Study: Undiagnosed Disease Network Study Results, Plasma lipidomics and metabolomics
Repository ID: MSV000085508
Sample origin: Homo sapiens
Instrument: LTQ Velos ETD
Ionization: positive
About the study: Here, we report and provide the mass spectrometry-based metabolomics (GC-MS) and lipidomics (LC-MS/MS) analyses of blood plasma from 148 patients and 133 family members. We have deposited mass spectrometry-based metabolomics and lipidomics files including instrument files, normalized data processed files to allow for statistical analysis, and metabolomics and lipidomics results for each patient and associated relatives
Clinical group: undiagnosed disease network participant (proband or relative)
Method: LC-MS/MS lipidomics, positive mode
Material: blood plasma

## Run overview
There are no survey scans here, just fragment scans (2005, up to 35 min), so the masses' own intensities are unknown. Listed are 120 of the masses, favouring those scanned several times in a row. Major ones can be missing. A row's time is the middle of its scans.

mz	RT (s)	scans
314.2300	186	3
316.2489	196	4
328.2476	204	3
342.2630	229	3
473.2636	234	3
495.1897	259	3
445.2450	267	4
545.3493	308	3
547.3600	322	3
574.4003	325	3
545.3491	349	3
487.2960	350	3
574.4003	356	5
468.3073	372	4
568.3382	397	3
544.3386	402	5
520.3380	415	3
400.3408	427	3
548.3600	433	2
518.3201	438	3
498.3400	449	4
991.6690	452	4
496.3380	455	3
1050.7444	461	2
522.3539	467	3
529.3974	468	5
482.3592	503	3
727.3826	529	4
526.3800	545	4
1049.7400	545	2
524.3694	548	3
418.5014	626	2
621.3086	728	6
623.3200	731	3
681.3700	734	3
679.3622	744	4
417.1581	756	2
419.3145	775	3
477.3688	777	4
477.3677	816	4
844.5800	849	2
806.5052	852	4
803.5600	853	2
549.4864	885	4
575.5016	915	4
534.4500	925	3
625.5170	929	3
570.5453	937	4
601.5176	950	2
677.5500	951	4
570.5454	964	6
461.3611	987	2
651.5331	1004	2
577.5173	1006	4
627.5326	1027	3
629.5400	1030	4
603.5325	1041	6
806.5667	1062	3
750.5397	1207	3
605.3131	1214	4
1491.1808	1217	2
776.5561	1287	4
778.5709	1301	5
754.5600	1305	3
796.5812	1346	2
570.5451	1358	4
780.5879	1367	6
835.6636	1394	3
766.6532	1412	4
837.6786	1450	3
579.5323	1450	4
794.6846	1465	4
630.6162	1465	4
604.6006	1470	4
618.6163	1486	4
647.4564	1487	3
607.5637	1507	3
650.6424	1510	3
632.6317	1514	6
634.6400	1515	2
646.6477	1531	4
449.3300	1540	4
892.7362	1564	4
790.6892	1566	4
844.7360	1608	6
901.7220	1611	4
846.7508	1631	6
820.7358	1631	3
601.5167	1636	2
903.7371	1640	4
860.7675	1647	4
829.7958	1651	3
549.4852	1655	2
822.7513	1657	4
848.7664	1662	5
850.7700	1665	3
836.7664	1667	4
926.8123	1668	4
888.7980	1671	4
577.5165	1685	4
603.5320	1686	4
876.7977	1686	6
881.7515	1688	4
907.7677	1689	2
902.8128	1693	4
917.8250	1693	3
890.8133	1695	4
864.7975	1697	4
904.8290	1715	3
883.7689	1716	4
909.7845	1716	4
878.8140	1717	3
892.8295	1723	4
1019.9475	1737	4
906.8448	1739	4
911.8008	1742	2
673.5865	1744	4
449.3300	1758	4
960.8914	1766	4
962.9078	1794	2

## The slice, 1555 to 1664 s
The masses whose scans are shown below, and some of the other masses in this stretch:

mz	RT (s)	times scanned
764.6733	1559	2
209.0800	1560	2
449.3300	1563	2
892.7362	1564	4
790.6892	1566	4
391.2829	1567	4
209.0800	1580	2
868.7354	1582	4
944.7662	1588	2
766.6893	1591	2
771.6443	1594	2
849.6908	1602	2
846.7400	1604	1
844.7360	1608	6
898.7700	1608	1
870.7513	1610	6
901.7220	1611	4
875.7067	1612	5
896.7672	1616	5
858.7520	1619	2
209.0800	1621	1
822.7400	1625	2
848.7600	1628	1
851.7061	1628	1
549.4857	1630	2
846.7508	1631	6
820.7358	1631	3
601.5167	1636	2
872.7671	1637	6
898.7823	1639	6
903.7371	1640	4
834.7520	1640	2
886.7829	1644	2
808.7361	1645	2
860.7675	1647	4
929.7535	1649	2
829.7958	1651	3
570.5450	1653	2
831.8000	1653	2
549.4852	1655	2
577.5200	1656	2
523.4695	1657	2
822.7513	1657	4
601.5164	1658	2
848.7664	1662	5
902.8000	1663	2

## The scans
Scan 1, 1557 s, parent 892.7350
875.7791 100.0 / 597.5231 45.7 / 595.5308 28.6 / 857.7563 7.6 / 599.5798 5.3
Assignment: Best ion formula, uncertain: C57H98NO6+. Some main peaks are unassigned, so the spectrum may be mixed.

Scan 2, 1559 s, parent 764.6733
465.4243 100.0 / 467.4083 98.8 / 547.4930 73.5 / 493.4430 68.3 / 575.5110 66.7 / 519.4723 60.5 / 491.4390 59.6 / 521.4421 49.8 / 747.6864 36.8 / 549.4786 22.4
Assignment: Ion formula C47H90NO6+; adduct and structure open.

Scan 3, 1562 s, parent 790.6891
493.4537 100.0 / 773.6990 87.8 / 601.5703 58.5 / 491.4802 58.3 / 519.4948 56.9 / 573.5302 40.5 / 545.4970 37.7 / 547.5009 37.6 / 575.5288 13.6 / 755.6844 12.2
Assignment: Ion formula C49H92NO6+; adduct and structure open. This scan alone may not settle the call.

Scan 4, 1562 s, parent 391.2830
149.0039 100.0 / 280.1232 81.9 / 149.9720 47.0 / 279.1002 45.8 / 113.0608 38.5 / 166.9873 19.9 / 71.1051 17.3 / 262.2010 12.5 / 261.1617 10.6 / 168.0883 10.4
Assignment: Ion formula C24H39O4+; adduct and structure open. This scan alone may not settle the call. Some main peaks are unassigned, so the spectrum may be mixed.

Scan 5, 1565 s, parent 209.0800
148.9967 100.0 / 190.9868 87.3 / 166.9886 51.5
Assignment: Best ion formula, uncertain: C11H13O4+. This scan alone may not settle the call. Some main peaks are unassigned, so the spectrum may be mixed.

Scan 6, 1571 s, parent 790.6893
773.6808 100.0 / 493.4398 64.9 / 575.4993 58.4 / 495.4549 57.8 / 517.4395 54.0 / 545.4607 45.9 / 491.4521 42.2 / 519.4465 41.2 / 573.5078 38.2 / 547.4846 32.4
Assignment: Best ion formula, uncertain: C49H92NO6+.

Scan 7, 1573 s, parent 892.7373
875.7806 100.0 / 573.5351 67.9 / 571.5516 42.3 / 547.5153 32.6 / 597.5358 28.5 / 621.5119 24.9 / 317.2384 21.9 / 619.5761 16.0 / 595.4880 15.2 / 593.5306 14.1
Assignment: Best ion formula, uncertain: C57H98NO6+.

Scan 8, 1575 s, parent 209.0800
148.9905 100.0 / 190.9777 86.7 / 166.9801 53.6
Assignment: Best ion formula, uncertain: C11H13O4+. This scan alone may not settle the call. Some main peaks are unassigned, so the spectrum may be mixed.

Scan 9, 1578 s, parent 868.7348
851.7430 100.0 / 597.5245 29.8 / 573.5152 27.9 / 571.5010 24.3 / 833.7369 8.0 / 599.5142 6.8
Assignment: Best ion formula, uncertain: C55H98NO6+.

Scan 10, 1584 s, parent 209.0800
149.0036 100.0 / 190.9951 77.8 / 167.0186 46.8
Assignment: Best ion formula, uncertain: C11H13O4+. This scan alone may not settle the call. Some main peaks are unassigned, so the spectrum may be mixed.

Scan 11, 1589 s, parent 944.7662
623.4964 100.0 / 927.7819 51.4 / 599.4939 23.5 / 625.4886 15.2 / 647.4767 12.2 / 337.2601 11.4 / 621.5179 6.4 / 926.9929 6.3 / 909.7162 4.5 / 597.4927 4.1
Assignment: Ion formula C61H102NO6+; adduct and structure open.

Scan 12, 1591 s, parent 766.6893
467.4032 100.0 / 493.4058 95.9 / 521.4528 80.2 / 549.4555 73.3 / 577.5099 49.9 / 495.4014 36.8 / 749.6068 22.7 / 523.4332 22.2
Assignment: Best ion formula, uncertain: C47H92NO6+. This scan alone may not settle the call. Some main peaks are unassigned, so the spectrum may be mixed.

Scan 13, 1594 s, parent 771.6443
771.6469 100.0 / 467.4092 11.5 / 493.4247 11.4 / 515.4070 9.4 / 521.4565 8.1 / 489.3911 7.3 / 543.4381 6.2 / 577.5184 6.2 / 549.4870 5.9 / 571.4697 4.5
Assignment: C47H88NaO6+; most likely C47H88O6 as [M+Na]+. No structure assigned. Class: Glycerolipids.
Peaks: 771.6469 precursor; 577.5184 C37H69O4+; 571.4697 C35H64NaO4+; 549.4870 C35H65O4+; 543.4381 C33H60NaO4+; 521.4565 C33H61O4+; 515.4070 C31H56NaO4+; 493.4247 C31H57O4+; 467.4092 C29H55O4+

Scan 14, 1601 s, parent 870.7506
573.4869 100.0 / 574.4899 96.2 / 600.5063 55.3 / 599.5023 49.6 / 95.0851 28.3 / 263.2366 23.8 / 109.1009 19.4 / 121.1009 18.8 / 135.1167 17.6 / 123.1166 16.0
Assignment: triacylglycerol; TG 52:5; C55H96O6; [M+NH4]+. Only the total of carbons and double bonds is known.
Peaks: 599.5023 C39H67O4+; 573.4869 C37H65O4+; 263.2366 C18H31O+; 135.1167 C10H15+; 123.1166 C9H15+; 121.1009 C9H13+; 109.1009 C8H13+; 95.0851 C7H11+

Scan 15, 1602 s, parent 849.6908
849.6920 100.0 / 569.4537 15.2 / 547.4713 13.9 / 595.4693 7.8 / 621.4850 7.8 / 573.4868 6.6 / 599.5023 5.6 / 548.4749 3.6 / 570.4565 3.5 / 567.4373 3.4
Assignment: Best ion formula, uncertain: C53H94NaO6+.
Peaks: 849.6920 precursor; 621.4850 C39H66NaO4+; 599.5023 C39H67O4+; 573.4868 C37H65O4+; 567.4373 C35H60NaO4+; 547.4713 C35H63O4+

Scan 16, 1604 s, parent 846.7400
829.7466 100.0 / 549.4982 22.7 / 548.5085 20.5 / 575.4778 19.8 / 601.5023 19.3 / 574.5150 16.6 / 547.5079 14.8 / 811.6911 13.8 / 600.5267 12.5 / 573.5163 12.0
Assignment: Best ion formula, uncertain: C53H98NO6+. The selected precursor is its M+2 isotope peak.

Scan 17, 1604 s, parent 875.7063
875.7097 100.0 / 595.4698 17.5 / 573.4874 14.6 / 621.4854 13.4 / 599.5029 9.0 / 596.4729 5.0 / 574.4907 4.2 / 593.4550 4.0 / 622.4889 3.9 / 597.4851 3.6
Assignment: Appears at about the same time as scan 14, and together they fit one molecule, C55H96O6, as [M+NH4]+ there and [M+Na]+ here. The ion is then C55H96NaO6+.
Peaks: 875.7097 precursor; 599.5029 C39H67O4+; 573.4874 C37H65O4+

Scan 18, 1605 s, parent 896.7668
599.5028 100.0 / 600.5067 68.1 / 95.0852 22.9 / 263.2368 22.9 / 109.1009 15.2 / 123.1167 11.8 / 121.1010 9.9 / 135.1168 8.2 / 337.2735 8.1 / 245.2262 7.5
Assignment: Lipid: TG 54:6 (C57H98O6, [M+NH4]+).
Peaks: 599.5028 C39H67O4+; 337.2735 C21H37O3+; 263.2368 C18H31O+; 245.2262 C18H29+; 135.1168 C10H15+; 123.1167 C9H15+; 121.1010 C9H13+; 109.1009 C8H13+; 95.0852 C7H11+

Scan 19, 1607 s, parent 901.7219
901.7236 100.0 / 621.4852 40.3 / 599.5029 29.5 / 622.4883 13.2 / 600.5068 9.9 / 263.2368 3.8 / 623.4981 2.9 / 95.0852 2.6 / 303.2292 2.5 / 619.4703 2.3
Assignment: Comes out with scan 18, and the two masses fit one molecule, C57H98O6, as [M+NH4]+ there and [M+Na]+ here. The ion is then C57H98NaO6+.
Peaks: 901.7236 precursor; 623.4981 C39H68NaO4+; 599.5029 C39H67O4+; 303.2292 C18H32NaO2+; 263.2368 C18H31O+; 95.0852 C7H11+

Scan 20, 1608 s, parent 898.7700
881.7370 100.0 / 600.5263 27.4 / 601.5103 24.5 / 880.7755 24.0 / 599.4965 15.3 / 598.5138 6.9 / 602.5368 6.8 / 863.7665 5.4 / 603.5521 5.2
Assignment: Best ion formula, uncertain: C57H102NO6+. The selected precursor is its M+2 isotope peak.

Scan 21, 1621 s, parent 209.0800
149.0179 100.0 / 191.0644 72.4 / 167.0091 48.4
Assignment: C11H13O4+; most likely C11H12O4 as [M+H]+. No structure assigned. Some main peaks are unassigned, so the spectrum may be mixed.

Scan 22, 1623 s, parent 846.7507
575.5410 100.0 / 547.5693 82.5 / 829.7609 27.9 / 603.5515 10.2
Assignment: Best ion formula, uncertain: C53H100NO6+.
Peaks: 575.5410 C38H71O3+

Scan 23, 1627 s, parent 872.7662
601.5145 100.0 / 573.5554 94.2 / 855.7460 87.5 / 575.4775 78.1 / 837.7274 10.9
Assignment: Best ion formula, uncertain: C55H102NO6+.

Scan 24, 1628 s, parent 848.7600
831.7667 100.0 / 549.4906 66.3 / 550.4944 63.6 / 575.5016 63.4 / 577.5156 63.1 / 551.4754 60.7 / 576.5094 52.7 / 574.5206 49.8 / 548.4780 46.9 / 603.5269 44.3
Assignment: Ion formula C53H100NO6+; adduct and structure open. Class: Glycerolipids. The selected precursor is its M+2 isotope peak.

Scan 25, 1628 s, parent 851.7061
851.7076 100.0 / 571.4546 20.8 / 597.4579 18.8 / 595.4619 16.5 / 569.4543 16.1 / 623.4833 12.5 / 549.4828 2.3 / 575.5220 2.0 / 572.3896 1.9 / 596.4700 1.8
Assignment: Best ion formula, uncertain: C53H96NaO6+. This scan alone may not settle the call.

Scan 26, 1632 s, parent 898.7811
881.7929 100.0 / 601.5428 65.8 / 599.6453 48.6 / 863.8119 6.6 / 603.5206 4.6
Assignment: Best ion formula, uncertain: C57H104NO6+. This scan alone may not settle the call.
Peaks: 601.5428 C39H71NO3+•; 599.6453 C43H83+

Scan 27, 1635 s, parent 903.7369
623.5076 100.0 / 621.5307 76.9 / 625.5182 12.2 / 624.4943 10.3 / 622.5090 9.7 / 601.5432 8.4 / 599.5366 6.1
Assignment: Ion formula C57H100NaO6+; adduct and structure open. This scan alone may not settle the call.

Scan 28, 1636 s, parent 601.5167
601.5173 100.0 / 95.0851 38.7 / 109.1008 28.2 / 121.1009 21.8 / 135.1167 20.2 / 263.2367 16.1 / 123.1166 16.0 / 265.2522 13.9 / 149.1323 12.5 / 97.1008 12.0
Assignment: Best ion formula, uncertain: C39H69O4+.
Peaks: 601.5173 precursor; 265.2522 C18H33O+; 263.2367 C18H31O+; 149.1323 C11H17+; 135.1167 C10H15+; 123.1166 C9H15+; 121.1009 C9H13+; 109.1008 C8H13+; 97.1008 C7H13+; 95.0851 C7H11+

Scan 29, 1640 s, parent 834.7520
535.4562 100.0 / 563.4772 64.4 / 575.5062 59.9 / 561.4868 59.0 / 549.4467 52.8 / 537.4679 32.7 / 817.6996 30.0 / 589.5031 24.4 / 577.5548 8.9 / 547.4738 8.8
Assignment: Ion formula C52H100NO6+; adduct and structure open.

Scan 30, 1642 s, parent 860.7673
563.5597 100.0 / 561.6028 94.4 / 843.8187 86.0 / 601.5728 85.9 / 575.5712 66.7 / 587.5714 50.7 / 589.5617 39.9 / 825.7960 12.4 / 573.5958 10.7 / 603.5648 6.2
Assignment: Best ion formula, uncertain: C54H102NO6+.

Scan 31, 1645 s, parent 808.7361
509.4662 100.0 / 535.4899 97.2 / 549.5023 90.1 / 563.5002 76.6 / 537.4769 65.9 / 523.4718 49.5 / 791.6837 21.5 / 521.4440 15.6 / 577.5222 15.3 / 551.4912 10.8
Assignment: Ion formula C50H98NO6+; adduct and structure open.

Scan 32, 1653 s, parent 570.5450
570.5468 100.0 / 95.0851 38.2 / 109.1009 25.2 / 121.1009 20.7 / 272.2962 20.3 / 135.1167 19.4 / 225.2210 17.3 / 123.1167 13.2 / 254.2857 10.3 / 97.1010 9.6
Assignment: Best ion formula, uncertain: C35H72NO4+. This scan alone may not settle the call.
Peaks: 570.5468 precursor; 225.2210 C15H29O+; 135.1167 C10H15+; 123.1167 C9H15+; 121.1009 C9H13+; 109.1009 C8H13+; 97.1010 C7H13+; 95.0851 C7H11+

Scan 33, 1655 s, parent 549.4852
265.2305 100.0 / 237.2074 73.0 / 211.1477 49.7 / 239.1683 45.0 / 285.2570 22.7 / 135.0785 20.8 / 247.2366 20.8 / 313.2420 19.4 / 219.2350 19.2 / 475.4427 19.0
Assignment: Ion formula C35H65O4+; adduct and structure open. This scan alone may not settle the call.

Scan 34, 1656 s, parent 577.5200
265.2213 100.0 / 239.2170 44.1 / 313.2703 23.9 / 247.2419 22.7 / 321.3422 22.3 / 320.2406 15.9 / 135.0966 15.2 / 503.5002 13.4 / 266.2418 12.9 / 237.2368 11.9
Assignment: Ion formula C37H69O4+; adduct and structure open. This scan alone may not settle the call.

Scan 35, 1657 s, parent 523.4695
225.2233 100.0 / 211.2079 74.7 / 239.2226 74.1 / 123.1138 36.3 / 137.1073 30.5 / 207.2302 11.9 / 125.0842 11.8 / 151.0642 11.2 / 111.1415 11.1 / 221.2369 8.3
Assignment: Ion formula C33H63O4+; adduct and structure open. This scan alone may not settle the call.

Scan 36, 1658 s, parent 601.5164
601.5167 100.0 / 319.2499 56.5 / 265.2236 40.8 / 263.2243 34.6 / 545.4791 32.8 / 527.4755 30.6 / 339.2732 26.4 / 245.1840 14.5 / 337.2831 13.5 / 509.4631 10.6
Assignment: Best ion formula, uncertain: C39H69O4+. This scan alone may not settle the call. Some main peaks are unassigned, so the spectrum may be mixed.

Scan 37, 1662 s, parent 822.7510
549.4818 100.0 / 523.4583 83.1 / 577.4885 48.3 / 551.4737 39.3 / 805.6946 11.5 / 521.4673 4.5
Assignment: Ion formula C51H100NO6+; adduct and structure open. Some main peaks are unassigned, so the spectrum may be mixed.

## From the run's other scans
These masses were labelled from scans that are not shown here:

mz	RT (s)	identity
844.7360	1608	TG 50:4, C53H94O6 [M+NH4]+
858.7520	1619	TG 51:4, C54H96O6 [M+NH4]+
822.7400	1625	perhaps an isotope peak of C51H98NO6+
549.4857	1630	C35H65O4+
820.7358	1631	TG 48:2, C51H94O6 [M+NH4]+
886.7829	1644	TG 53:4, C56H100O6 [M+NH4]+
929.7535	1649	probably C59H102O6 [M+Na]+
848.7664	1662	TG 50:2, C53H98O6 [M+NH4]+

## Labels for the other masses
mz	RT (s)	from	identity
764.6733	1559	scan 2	probably C47H90NO6+
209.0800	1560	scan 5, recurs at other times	tentatively C11H13O4+ (the spectrum may be mixed) (perhaps background, or a peak's tail)
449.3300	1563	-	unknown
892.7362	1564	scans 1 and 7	tentatively C57H98NO6+ (the spectrum may be mixed)
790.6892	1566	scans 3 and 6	probably C49H92NO6+
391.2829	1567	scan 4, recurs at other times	probably C24H39O4+ (the spectrum may be mixed) (perhaps background, or a peak's tail)
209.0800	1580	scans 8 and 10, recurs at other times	tentatively C11H13O4+ (the spectrum may be mixed) (perhaps background, or a peak's tail)
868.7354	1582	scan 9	tentatively C55H98NO6+
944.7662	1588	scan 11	probably C61H102NO6+
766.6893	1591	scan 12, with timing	probably [M+NH4]+ of the molecule that gives 771.6443 (C47H88O6)
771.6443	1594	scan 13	probably C47H88O6 [M+Na]+
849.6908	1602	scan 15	tentatively C53H94NaO6+
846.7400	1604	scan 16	perhaps an isotope peak of C53H98NO6+
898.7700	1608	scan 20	perhaps an isotope peak of C57H102NO6+
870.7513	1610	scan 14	TG 52:5, C55H96O6 [M+NH4]+
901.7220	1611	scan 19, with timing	probably [M+Na]+ of the molecule that gives 896.7672 (TG 54:6)
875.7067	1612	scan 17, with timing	probably [M+Na]+ of the molecule that gives 870.7513 (TG 52:5)
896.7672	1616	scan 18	TG 54:6, C57H98O6 [M+NH4]+
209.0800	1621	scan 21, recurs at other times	probably C11H12O4 [M+H]+ (the spectrum may be mixed) (perhaps background, or a peak's tail)
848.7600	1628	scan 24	perhaps an isotope peak of C53H100NO6+
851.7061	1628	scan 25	tentatively C53H96NaO6+
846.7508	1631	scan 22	tentatively C53H100NO6+
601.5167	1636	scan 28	tentatively C39H69O4+
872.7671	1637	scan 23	tentatively C55H102NO6+
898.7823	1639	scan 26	tentatively C57H104NO6+
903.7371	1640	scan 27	probably C57H100NaO6+
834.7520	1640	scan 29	probably C52H100NO6+
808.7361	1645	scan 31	probably C50H98NO6+
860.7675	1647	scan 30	tentatively C54H102NO6+
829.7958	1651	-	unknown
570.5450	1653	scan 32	tentatively C35H72NO4+
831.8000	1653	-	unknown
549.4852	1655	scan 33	probably C35H65O4+
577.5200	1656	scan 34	probably C37H69O4+
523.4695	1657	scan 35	probably C33H63O4+
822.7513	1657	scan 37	probably C51H100NO6+ (the spectrum may be mixed)
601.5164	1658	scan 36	tentatively C39H69O4+ (the spectrum may be mixed)
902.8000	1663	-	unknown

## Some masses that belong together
- At 1594 s, 2 masses probably come from one molecule, C47H88O6: 771.6443 [M+Na]+ and 766.6893 [M+NH4]+.
- At 1610 s, 2 masses probably come from one molecule, TG 52:5 (C55H96O6): 870.7513 [M+NH4]+ and 875.7067 [M+Na]+.
- At 1616 s, 2 masses probably come from one molecule, TG 54:6 (C57H98O6): 896.7672 [M+NH4]+ and 901.7220 [M+Na]+.